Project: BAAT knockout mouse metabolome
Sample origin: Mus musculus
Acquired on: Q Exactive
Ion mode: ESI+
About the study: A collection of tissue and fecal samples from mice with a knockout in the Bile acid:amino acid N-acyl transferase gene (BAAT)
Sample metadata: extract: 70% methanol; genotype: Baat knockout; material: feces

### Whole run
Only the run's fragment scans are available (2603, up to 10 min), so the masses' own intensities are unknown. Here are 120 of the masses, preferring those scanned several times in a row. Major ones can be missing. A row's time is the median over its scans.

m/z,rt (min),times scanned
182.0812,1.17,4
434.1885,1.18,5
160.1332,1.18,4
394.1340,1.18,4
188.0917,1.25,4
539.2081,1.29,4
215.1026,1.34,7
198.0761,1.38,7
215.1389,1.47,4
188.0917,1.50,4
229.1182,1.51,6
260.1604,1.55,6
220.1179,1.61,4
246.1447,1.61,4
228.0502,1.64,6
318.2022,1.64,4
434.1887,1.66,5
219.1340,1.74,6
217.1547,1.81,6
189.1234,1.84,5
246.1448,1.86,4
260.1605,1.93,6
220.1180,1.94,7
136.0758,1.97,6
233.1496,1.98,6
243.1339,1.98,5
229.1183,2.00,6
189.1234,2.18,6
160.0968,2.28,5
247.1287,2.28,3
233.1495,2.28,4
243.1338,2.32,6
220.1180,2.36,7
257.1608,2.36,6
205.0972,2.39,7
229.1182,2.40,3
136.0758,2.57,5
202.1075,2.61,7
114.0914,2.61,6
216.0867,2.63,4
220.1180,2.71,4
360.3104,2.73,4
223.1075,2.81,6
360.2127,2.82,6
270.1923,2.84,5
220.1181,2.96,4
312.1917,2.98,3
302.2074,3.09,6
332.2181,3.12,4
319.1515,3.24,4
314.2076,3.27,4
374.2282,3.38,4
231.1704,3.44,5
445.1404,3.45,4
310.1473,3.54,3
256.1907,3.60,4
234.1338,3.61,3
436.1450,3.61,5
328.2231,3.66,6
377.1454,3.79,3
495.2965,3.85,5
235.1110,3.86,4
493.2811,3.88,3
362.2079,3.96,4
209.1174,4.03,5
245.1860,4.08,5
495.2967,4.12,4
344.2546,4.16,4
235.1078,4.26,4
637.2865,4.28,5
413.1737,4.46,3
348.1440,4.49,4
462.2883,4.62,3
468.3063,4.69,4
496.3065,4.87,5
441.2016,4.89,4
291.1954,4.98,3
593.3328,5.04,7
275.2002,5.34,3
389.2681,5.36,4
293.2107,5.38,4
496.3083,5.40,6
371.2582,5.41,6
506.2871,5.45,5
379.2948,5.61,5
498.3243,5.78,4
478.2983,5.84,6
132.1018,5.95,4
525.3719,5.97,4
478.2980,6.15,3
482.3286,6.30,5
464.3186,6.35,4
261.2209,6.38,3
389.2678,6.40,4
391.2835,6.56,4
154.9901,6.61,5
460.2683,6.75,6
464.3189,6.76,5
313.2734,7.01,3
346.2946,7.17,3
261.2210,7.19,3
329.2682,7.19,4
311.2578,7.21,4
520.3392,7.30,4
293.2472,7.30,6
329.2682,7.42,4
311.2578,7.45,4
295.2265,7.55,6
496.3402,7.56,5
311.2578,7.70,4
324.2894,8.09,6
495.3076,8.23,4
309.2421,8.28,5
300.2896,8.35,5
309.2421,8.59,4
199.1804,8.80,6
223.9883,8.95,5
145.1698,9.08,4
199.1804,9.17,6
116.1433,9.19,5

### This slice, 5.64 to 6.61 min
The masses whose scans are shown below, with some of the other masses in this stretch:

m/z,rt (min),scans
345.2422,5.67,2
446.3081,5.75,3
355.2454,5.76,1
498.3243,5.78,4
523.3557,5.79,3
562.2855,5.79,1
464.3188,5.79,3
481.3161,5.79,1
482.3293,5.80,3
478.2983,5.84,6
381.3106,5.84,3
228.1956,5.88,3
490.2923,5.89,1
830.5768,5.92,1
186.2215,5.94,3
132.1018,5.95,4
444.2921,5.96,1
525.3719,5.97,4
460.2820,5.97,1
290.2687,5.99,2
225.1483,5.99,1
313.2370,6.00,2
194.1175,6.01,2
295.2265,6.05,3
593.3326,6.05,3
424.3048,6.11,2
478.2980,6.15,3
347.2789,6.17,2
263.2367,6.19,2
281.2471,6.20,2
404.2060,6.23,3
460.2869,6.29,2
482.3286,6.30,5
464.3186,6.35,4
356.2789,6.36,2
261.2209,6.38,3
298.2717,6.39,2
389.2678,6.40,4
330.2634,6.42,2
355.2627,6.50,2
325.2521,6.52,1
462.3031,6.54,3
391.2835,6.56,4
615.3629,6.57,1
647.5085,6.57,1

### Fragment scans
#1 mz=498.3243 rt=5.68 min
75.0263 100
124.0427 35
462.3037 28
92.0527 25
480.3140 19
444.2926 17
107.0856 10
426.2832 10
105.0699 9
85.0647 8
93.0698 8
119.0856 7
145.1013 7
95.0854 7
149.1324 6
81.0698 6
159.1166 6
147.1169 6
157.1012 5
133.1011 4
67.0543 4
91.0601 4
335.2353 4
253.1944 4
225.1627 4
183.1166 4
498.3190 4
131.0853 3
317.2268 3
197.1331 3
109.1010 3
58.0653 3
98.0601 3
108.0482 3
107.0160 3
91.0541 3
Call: Ion C27H48NO5S+, likely [M+H]+ of C27H47NO5S; structure open. Estimated probability 0.92. Likely class: Steroids and steroid derivatives. This scan alone may not settle the call.
Assigned peaks: 498.3190 precursor; 480.3140 C27H46NO4S+ loss of H2O; 462.3037 C27H44NO3S+ loss of 2 H2O; 444.2926 C27H42NO2S+ loss of 3 H2O; 426.2832 C27H40NOS+; 335.2353 C24H31O+; 159.1166 C12H15+; 157.1012 C12H13+; 149.1324 C11H17+; 147.1169 C11H15+; 145.1013 C11H13+; 133.1011 C10H13+; 124.0427 C3H10NO2S+; 119.0856 C9H11+; 107.0856 C8H11+; 105.0699 C8H9+; 95.0854 C7H11+; 93.0698 C7H9+; 92.0527 C3H10NS+; 85.0647 C5H9O+; 81.0698 C6H9+; 75.0263 C3H7S+; 67.0543 C5H7+
Chance of each structure for C27H47NO5S [M+H]+: CSCCNC(=O)CCC(C)C1CCC2C3C(O)C(O)C4CC(O)CCC4(C)C3CC(O)C12C (in silico): 0.11; CSCCNC(=O)CCC(C)C1CCC2C3C(O)CC4(O)CC(O)CCC4(C)C3CC(O)C12C (in silico): 0.04; other: 0.85

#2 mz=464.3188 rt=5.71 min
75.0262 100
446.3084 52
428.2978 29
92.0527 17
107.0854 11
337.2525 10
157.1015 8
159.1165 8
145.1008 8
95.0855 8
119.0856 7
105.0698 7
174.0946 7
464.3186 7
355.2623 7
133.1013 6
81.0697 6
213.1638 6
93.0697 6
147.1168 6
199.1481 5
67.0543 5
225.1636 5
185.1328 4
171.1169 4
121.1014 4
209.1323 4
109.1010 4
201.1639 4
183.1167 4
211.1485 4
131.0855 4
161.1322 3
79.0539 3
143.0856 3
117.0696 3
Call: Tentatively CSCCNC(=O)CCC(C)C1CCC2C3C(O)CC4CC(O)CCC4(C)C3CC(O)C12C (C27H47NO4S, [M+H-H2O]+). Estimated probability 0.59. Likely class: Steroids and steroid derivatives.
Assigned peaks: 464.3186 precursor; 446.3084 C27H44NO2S+ loss of H2O; 428.2978 C27H42NOS+ loss of 2 H2O; 355.2623 C24H35O2+; 337.2525 C24H33O+; 225.1636 C17H21+; 213.1638 C16H21+; 199.1481 C15H19+; 185.1328 C14H17+; 174.0946 C8H16NOS+; 171.1169 C13H15+; 159.1165 C12H15+; 157.1015 C12H13+; 147.1168 C11H15+; 145.1008 C11H13+; 133.1013 C10H13+; 121.1014 C9H13+; 119.0856 C9H11+; 107.0854 C8H11+; 105.0698 C8H9+; 95.0855 C7H11+; 93.0697 C7H9+; 92.0527 C3H10NS+; 81.0697 C6H9+; 75.0262 C3H7S+; 67.0543 C5H7+
Chance of each structure for C27H47NO4S [M+H-H2O]+: CSCCNC(=O)CCC(C)C1CCC2C3C(O)CC4CC(O)CCC4(C)C3CC(O)C12C: 0.59; CSCCNC(=O)CCC(C)C1CCC2C3C(O)C(O)C4CC(O)CCC4(C)C3CCC12C: 0.09; other: 0.32

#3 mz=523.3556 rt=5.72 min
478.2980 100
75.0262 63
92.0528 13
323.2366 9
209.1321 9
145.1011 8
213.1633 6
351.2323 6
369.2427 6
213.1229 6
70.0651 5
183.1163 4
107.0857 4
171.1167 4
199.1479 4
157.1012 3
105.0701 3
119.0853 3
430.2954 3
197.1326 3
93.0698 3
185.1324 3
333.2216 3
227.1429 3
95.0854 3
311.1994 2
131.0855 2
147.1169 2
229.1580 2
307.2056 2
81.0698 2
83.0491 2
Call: Best ion formula, uncertain: C29H51N2O4S+. This ion alone may not settle the call. Estimated probability 0.89.
Assigned peaks: 478.2980 C27H44NO4S+ loss of C2H7N; 351.2323 C16H35N2O4S+; 323.2366 C15H35N2O3S+; 213.1633 C16H21+; 213.1229 C10H17N2O3+; 145.1011 C11H13+; 92.0528 C3H10NS+; 75.0262 C3H7S+; 70.0651 C4H8N+

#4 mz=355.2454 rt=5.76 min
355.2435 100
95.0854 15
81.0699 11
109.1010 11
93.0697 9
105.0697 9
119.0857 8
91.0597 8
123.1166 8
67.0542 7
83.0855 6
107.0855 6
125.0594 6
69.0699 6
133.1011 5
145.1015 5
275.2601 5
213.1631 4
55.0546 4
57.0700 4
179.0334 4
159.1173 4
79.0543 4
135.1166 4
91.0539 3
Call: Best ion formula, uncertain: C18H36NaO5+. Estimated probability 0.74.
Assigned peaks: 355.2435 precursor; 213.1631 C16H21+; 159.1173 C12H15+; 145.1015 C11H13+; 135.1166 C10H15+; 133.1011 C10H13+; 125.0594 C7H9O2+; 123.1166 C9H15+; 119.0857 C9H11+; 109.1010 C8H13+; 107.0855 C8H11+; 105.0697 C8H9+; 95.0854 C7H11+; 93.0697 C7H9+; 91.0539 C7H7+; 83.0855 C6H11+; 81.0699 C6H9+; 79.0543 C6H7+; 69.0699 C5H9+; 67.0542 C5H7+; 57.0700 C4H9+; 55.0546 C4H7+

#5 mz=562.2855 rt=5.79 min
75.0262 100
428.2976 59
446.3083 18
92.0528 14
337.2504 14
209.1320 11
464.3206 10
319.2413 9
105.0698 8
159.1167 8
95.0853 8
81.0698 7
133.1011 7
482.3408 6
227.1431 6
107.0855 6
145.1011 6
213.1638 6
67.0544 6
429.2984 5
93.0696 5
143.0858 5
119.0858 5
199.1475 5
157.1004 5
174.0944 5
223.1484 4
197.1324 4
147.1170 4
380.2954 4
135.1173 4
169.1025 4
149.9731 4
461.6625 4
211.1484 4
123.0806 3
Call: Ion C27H48NO7S2+, likely [M+H]+ of C27H47NO7S2; structure open. Estimated probability 0.84. Likely class: Steroids and steroid derivatives.
Assigned peaks: 464.3206 C27H46NO3S+ loss of H2O4S; 380.2954 C26H38NO+; 319.2413 C24H31+; 227.1431 C16H19O+; 223.1484 C17H19+; 213.1638 C16H21+; 209.1320 C16H17+; 199.1475 C15H19+; 197.1324 C15H17+; 174.0944 C8H16NOS+; 159.1167 C12H15+; 157.1004 C12H13+; 147.1170 C11H15+; 145.1011 C11H13+; 143.0858 C11H11+; 135.1173 C10H15+; 133.1011 C10H13+; 119.0858 C9H11+; 107.0855 C8H11+; 105.0698 C8H9+; 95.0853 C7H11+; 93.0696 C7H9+; 92.0528 C3H10NS+; 81.0698 C6H9+; 75.0262 C3H7S+; 67.0544 C5H7+
Chance of each structure for C27H47NO7S2 [M+H]+: CSCCNC(=O)CCC(C)C1CCC2C3C(O)CC4CC(OS(=O)(=O)O)CCC4(C)C3CC(O)C12C (in silico): 0.15; CSCCNC(=O)CCC(C)C1CCC2C3C(OS(=O)(=O)O)CC4CC(O)CCC4(C)C3CC(O)C12C (in silico): 0.04; other: 0.81

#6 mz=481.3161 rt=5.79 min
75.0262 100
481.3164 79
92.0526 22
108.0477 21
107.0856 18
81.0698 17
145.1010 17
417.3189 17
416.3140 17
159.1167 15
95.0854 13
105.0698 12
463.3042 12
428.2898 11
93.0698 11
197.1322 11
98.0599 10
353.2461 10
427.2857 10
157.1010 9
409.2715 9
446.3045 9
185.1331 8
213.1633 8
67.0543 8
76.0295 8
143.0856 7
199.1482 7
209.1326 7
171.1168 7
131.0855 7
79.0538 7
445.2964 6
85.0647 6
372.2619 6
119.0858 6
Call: Losses from the precursor: H2O to 463.3042. Small ions: 171.1168 C13H15+, 159.1167 C12H15+, 157.1010 C12H13+, 145.1010 C11H13+, 143.0856 C11H11+, 131.0855 C10H11+, 119.0858 C9H11+, 107.0856 C8H11+, 105.0698 C8H9+, 98.0599 C5H8NO+, 95.0854 C7H11+, 93.0698 C7H9+, 85.0647 C5H9O+, 81.0698 C6H9+, 79.0538 C6H7+, 67.0543 C5H7+. No confident formula. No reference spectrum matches.

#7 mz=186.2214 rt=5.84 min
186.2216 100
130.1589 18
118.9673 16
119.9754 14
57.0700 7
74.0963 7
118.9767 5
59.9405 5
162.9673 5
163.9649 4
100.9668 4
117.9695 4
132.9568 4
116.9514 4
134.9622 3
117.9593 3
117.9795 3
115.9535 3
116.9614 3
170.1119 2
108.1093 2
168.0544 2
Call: Composition C12H28N+; not identified further.

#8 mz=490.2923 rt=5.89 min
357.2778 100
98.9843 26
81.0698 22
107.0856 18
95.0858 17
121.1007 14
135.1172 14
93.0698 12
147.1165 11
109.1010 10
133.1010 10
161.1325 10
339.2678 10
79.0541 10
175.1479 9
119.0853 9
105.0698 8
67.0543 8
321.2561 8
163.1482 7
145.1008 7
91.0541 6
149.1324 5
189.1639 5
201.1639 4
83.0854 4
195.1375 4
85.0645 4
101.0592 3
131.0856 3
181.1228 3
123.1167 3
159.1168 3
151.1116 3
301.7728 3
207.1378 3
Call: Best ion formula, uncertain: C24H45NO7P+. Estimated probability 0.58.
Assigned peaks: 321.2561 C17H38O3P+; 201.1639 C15H21+; 195.1375 C12H19O2+; 189.1639 C14H21+; 175.1479 C13H19+; 163.1482 C12H19+; 161.1325 C12H17+; 149.1324 C11H17+; 147.1165 C11H15+; 145.1008 C11H13+; 135.1172 C10H15+; 133.1010 C10H13+; 121.1007 C9H13+; 119.0853 C9H11+; 109.1010 C8H13+; 107.0856 C8H11+; 105.0698 C8H9+; 98.9843 H4O4P+; 95.0858 C7H11+; 93.0698 C7H9+; 91.0541 C7H7+; 85.0645 C5H9O+; 83.0854 C6H11+; 81.0698 C6H9+; 79.0541 C6H7+; 67.0543 C5H7+

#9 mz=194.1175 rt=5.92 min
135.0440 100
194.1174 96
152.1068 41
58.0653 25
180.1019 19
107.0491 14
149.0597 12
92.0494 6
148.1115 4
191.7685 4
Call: Tentatively (4-carboxyphenyl)methyl-trimethylazanium, C[N+](C)(C)Cc1ccc(C(=O)O)cc1 (C11H16NO2, [M]+). Estimated probability 0.54.
Assigned peaks: 194.1174 precursor; 180.1019 C10H14NO2+ loss of CH2; 152.1068 C9H14NO+ loss of C2H2O; 149.0597 C9H9O2+ loss of C2H7N; 135.0440 C8H7O2+ loss of C3H9N; 107.0491 C7H7O+ loss of C4H9NO; 92.0494 C6H6N+; 58.0653 C3H8N+
Chance of each structure for C11H16NO2 [M]+: (4-carboxyphenyl)methyl-trimethylazanium, C[N+](C)(C)Cc1ccc(C(=O)O)cc1: 0.54; (3-carboxyphenyl)methyl-trimethylazanium, C[N+](C)(C)Cc1cccc(C(=O)O)c1: 0.06; other: 0.40

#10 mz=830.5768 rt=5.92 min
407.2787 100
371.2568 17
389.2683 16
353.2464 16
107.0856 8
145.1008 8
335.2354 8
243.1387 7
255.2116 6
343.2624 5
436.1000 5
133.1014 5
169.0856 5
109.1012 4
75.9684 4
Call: [2M+NH4]+ of C24H38O5; a weak lead is 3-Dehydrocholic acid, CC(CCC(=O)O)C1CCC2C3C(O)CC4CC(=O)CCC4(C)C3CC(O)C12C or something close to it. This ion alone may not settle the call. Estimated probability 0.54.
Assigned peaks: 407.2787 C24H39O5+; 389.2683 C24H37O4+; 371.2568 C24H35O3+; 353.2464 C24H33O2+; 343.2624 C23H35O2+; 335.2354 C24H31O+; 243.1387 C16H19O2+; 169.0856 C9H13O3+; 145.1008 C11H13+; 133.1014 C10H13+; 109.1012 C8H13+; 107.0856 C8H11+

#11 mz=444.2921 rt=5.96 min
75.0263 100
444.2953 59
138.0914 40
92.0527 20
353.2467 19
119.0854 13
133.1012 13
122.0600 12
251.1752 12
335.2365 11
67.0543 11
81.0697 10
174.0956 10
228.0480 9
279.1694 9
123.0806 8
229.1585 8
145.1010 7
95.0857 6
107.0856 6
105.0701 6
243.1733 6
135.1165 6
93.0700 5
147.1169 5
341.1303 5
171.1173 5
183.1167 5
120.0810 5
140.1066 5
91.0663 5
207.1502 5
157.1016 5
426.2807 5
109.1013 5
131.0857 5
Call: Tentatively CSCCNC(=O)CCC(C)C1CCC2C3C(=O)CC4CC(O)CCC4(C)C3CC(O)C12C (C27H45NO4S, [M+H-2H2O]+). Estimated probability 0.54.
Assigned peaks: 444.2953 precursor; 426.2807 C27H40NOS+ loss of H2O; 353.2467 C24H33O2+ loss of C3H9NS; 335.2365 C24H31O+; 243.1733 C17H23O+; 229.1585 C16H21O+; 228.0480 C13H10NOS+; 183.1167 C14H15+; 171.1173 C13H15+; 157.1016 C12H13+; 147.1169 C11H15+; 145.1010 C11H13+; 140.1066 C8H14NO+; 138.0914 C8H12NO+; 135.1165 C10H15+; 133.1012 C10H13+; 131.0857 C10H11+; 123.0806 C8H11O+; 122.0600 C7H8NO+; 120.0810 C8H10N+; 119.0854 C9H11+; 109.1013 C8H13+; 107.0856 C8H11+; 105.0701 C8H9+; 95.0857 C7H11+; 93.0700 C7H9+; 92.0527 C3H10NS+; 81.0697 C6H9+; 75.0263 C3H7S+; 67.0543 C5H7+

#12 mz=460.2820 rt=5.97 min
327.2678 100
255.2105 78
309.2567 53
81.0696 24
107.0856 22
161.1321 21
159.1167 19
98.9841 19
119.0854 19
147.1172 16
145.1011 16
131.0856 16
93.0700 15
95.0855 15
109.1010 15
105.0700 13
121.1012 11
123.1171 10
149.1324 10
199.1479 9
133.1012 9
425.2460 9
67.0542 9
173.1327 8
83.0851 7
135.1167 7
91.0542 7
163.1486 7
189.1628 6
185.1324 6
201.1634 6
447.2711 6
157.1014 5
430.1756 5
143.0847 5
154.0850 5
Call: Small ions: 173.1327 C13H17+, 163.1486 C12H19+, 161.1321 C12H17+, 159.1167 C12H15+, 157.1014 C12H13+, 149.1324 C11H17+, 147.1172 C11H15+, 145.1011 C11H13+, 135.1167 C10H15+, 133.1012 C10H13+, 131.0856 C10H11+, 123.1171 C9H15+, 121.1012 C9H13+, 119.0854 C9H11+, 109.1010 C8H13+, 107.0856 C8H11+, 105.0700 C8H9+, 95.0855 C7H11+, 93.0700 C7H9+, 91.0542 C7H7+, 83.0851 C6H11+, 81.0696 C6H9+, 67.0542 C5H7+. Tentative formulas, best first: C23H43NO6P+, score 0.42. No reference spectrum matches.

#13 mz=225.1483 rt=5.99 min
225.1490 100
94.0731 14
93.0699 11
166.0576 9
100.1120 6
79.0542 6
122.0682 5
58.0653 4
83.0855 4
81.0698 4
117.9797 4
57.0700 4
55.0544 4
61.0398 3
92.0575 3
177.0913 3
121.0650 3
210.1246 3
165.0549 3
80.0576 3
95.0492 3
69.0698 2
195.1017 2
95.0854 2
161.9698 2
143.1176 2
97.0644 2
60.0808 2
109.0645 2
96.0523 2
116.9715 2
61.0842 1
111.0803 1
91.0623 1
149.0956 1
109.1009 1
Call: Ion C13H21O3+, likely [M+H]+ of C13H20O3; structure open.

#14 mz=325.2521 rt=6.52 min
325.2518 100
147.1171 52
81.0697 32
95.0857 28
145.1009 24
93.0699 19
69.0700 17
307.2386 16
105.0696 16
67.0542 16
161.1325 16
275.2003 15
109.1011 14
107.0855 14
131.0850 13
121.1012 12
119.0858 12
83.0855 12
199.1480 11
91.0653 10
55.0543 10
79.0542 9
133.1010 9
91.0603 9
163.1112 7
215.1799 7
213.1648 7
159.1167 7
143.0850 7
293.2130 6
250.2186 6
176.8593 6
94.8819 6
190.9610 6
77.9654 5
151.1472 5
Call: Composition C23H33O+; not identified further. Estimated probability 0.99.
Assigned peaks: 325.2518 precursor; 215.1799 C16H23+; 199.1480 C15H19+; 163.1112 C11H15O+; 161.1325 C12H17+; 159.1167 C12H15+; 151.1472 C11H19+; 147.1171 C11H15+; 145.1009 C11H13+; 143.0850 C11H11+; 133.1010 C10H13+; 131.0850 C10H11+; 121.1012 C9H13+; 119.0858 C9H11+; 109.1011 C8H13+; 107.0855 C8H11+; 105.0696 C8H9+; 95.0857 C7H11+; 93.0699 C7H9+; 83.0855 C6H11+; 81.0697 C6H9+; 79.0542 C6H7+; 69.0700 C5H9+; 67.0542 C5H7+; 55.0543 C4H7+

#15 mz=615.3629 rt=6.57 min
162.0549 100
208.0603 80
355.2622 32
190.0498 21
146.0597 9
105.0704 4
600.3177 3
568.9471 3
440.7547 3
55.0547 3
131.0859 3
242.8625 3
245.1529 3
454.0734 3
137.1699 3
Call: Best ion formula, uncertain: C34H51N2O8+. Estimated probability 0.65. Likely class: Steroids and steroid derivatives.
Assigned peaks: 355.2622 C24H35O2+; 208.0603 C10H10NO4+; 190.0498 C10H8NO3+; 162.0549 C9H8NO2+; 146.0597 C9H8NO+; 105.0704 C8H9+

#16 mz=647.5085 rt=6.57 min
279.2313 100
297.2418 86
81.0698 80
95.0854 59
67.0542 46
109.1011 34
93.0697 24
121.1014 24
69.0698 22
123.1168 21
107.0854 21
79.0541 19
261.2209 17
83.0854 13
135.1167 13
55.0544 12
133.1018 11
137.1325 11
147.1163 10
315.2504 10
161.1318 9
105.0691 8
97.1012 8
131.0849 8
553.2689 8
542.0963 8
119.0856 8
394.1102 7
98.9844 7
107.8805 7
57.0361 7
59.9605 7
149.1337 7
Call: Best ion formula, uncertain: C36H71O9+. This ion alone may not settle the call. Estimated probability 0.78.
Assigned peaks: 297.2418 C18H33O3+; 279.2313 C18H31O2+; 261.2209 C18H29O+; 161.1318 C12H17+; 147.1163 C11H15+; 137.1325 C10H17+; 135.1167 C10H15+; 133.1018 C10H13+; 131.0849 C10H11+; 123.1168 C9H15+; 121.1014 C9H13+; 119.0856 C9H11+; 109.1011 C8H13+; 107.0854 C8H11+; 105.0691 C8H9+; 97.1012 C7H13+; 95.0854 C7H11+; 93.0697 C7H9+; 83.0854 C6H11+; 81.0698 C6H9+; 79.0541 C6H7+; 69.0698 C5H9+; 67.0542 C5H7+; 55.0544 C4H7+

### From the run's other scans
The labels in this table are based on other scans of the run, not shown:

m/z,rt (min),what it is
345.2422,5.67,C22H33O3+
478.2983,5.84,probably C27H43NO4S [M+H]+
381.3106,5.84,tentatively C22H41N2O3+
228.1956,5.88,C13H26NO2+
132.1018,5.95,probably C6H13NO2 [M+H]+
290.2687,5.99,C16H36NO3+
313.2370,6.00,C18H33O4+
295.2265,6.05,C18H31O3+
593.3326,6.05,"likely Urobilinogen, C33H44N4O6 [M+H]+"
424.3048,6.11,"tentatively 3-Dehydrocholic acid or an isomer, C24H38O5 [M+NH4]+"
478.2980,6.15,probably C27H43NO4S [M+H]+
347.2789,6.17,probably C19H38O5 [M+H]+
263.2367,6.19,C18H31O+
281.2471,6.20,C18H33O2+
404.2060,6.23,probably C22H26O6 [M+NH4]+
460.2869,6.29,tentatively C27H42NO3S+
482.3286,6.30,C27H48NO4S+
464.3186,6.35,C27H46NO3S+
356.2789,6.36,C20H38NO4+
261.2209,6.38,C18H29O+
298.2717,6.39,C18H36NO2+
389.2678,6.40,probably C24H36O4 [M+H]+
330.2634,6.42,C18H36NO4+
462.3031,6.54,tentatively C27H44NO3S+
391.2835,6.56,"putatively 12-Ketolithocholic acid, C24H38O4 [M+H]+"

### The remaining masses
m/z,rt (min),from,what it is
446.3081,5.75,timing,probably [M+H-2H2O]+ of the molecule that gives 464.3188 (C27H47NO4S)
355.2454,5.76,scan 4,tentatively C18H36NaO5+
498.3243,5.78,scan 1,probably C27H47NO5S [M+H]+
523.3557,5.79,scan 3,tentatively C29H51N2O4S+
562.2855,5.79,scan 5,probably C27H47NO7S2 [M+H]+
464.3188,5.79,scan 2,"tentatively CSCCNC(=O)CCC(C)C1CCC2C3C(O)CC4CC(O)CCC4(C)C3CC(O)C12C, C27H47NO4S [M+H-H2O]+"
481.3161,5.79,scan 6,not assigned
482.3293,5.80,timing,probably [M+H]+ of the molecule that gives 464.3188 (C27H47NO4S)
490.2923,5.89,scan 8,tentatively C24H45NO7P+
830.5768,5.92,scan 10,"tentatively 3-Dehydrocholic acid or an isomer, C24H38O5 [2M+NH4]+"
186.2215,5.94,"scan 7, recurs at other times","probably C12H28N+ (perhaps background, or a peak's tail)"
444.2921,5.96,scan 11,"tentatively CSCCNC(=O)CCC(C)C1CCC2C3C(=O)CC4CC(O)CCC4(C)C3CC(O)C12C, C27H45NO4S [M+H-2H2O]+"
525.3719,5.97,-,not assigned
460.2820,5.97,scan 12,not assigned
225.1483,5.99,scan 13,probably C13H20O3 [M+H]+
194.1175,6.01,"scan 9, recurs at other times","tentatively (4-carboxyphenyl)methyl-trimethylazanium, C11H16NO2 [M]+, usually a lab contaminant (perhaps background, or a peak's tail)"
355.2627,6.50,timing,probably [M+H-2H2O]+ of the molecule that gives 391.2835 (putatively 12-Ketolithocholic acid)
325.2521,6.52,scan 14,C23H33O+
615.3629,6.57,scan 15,tentatively C34H51N2O8+
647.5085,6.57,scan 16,tentatively C36H71O9+

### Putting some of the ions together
- At 5.79 min, 3 masses probably come from one molecule, tentatively CSCCNC(=O)CCC(C)C1CCC2C3C(O)CC4CC(O)CCC4(C)C3CC(O)C12C (C27H47NO4S): 464.3188 [M+H-H2O]+, 482.3293 [M+H]+ and 446.3081 [M+H-2H2O]+.
- At 6.56 min, 2 masses probably come from one molecule, putatively 12-Ketolithocholic acid (C24H38O4): 391.2835 [M+H]+ and 355.2627 [M+H-2H2O]+.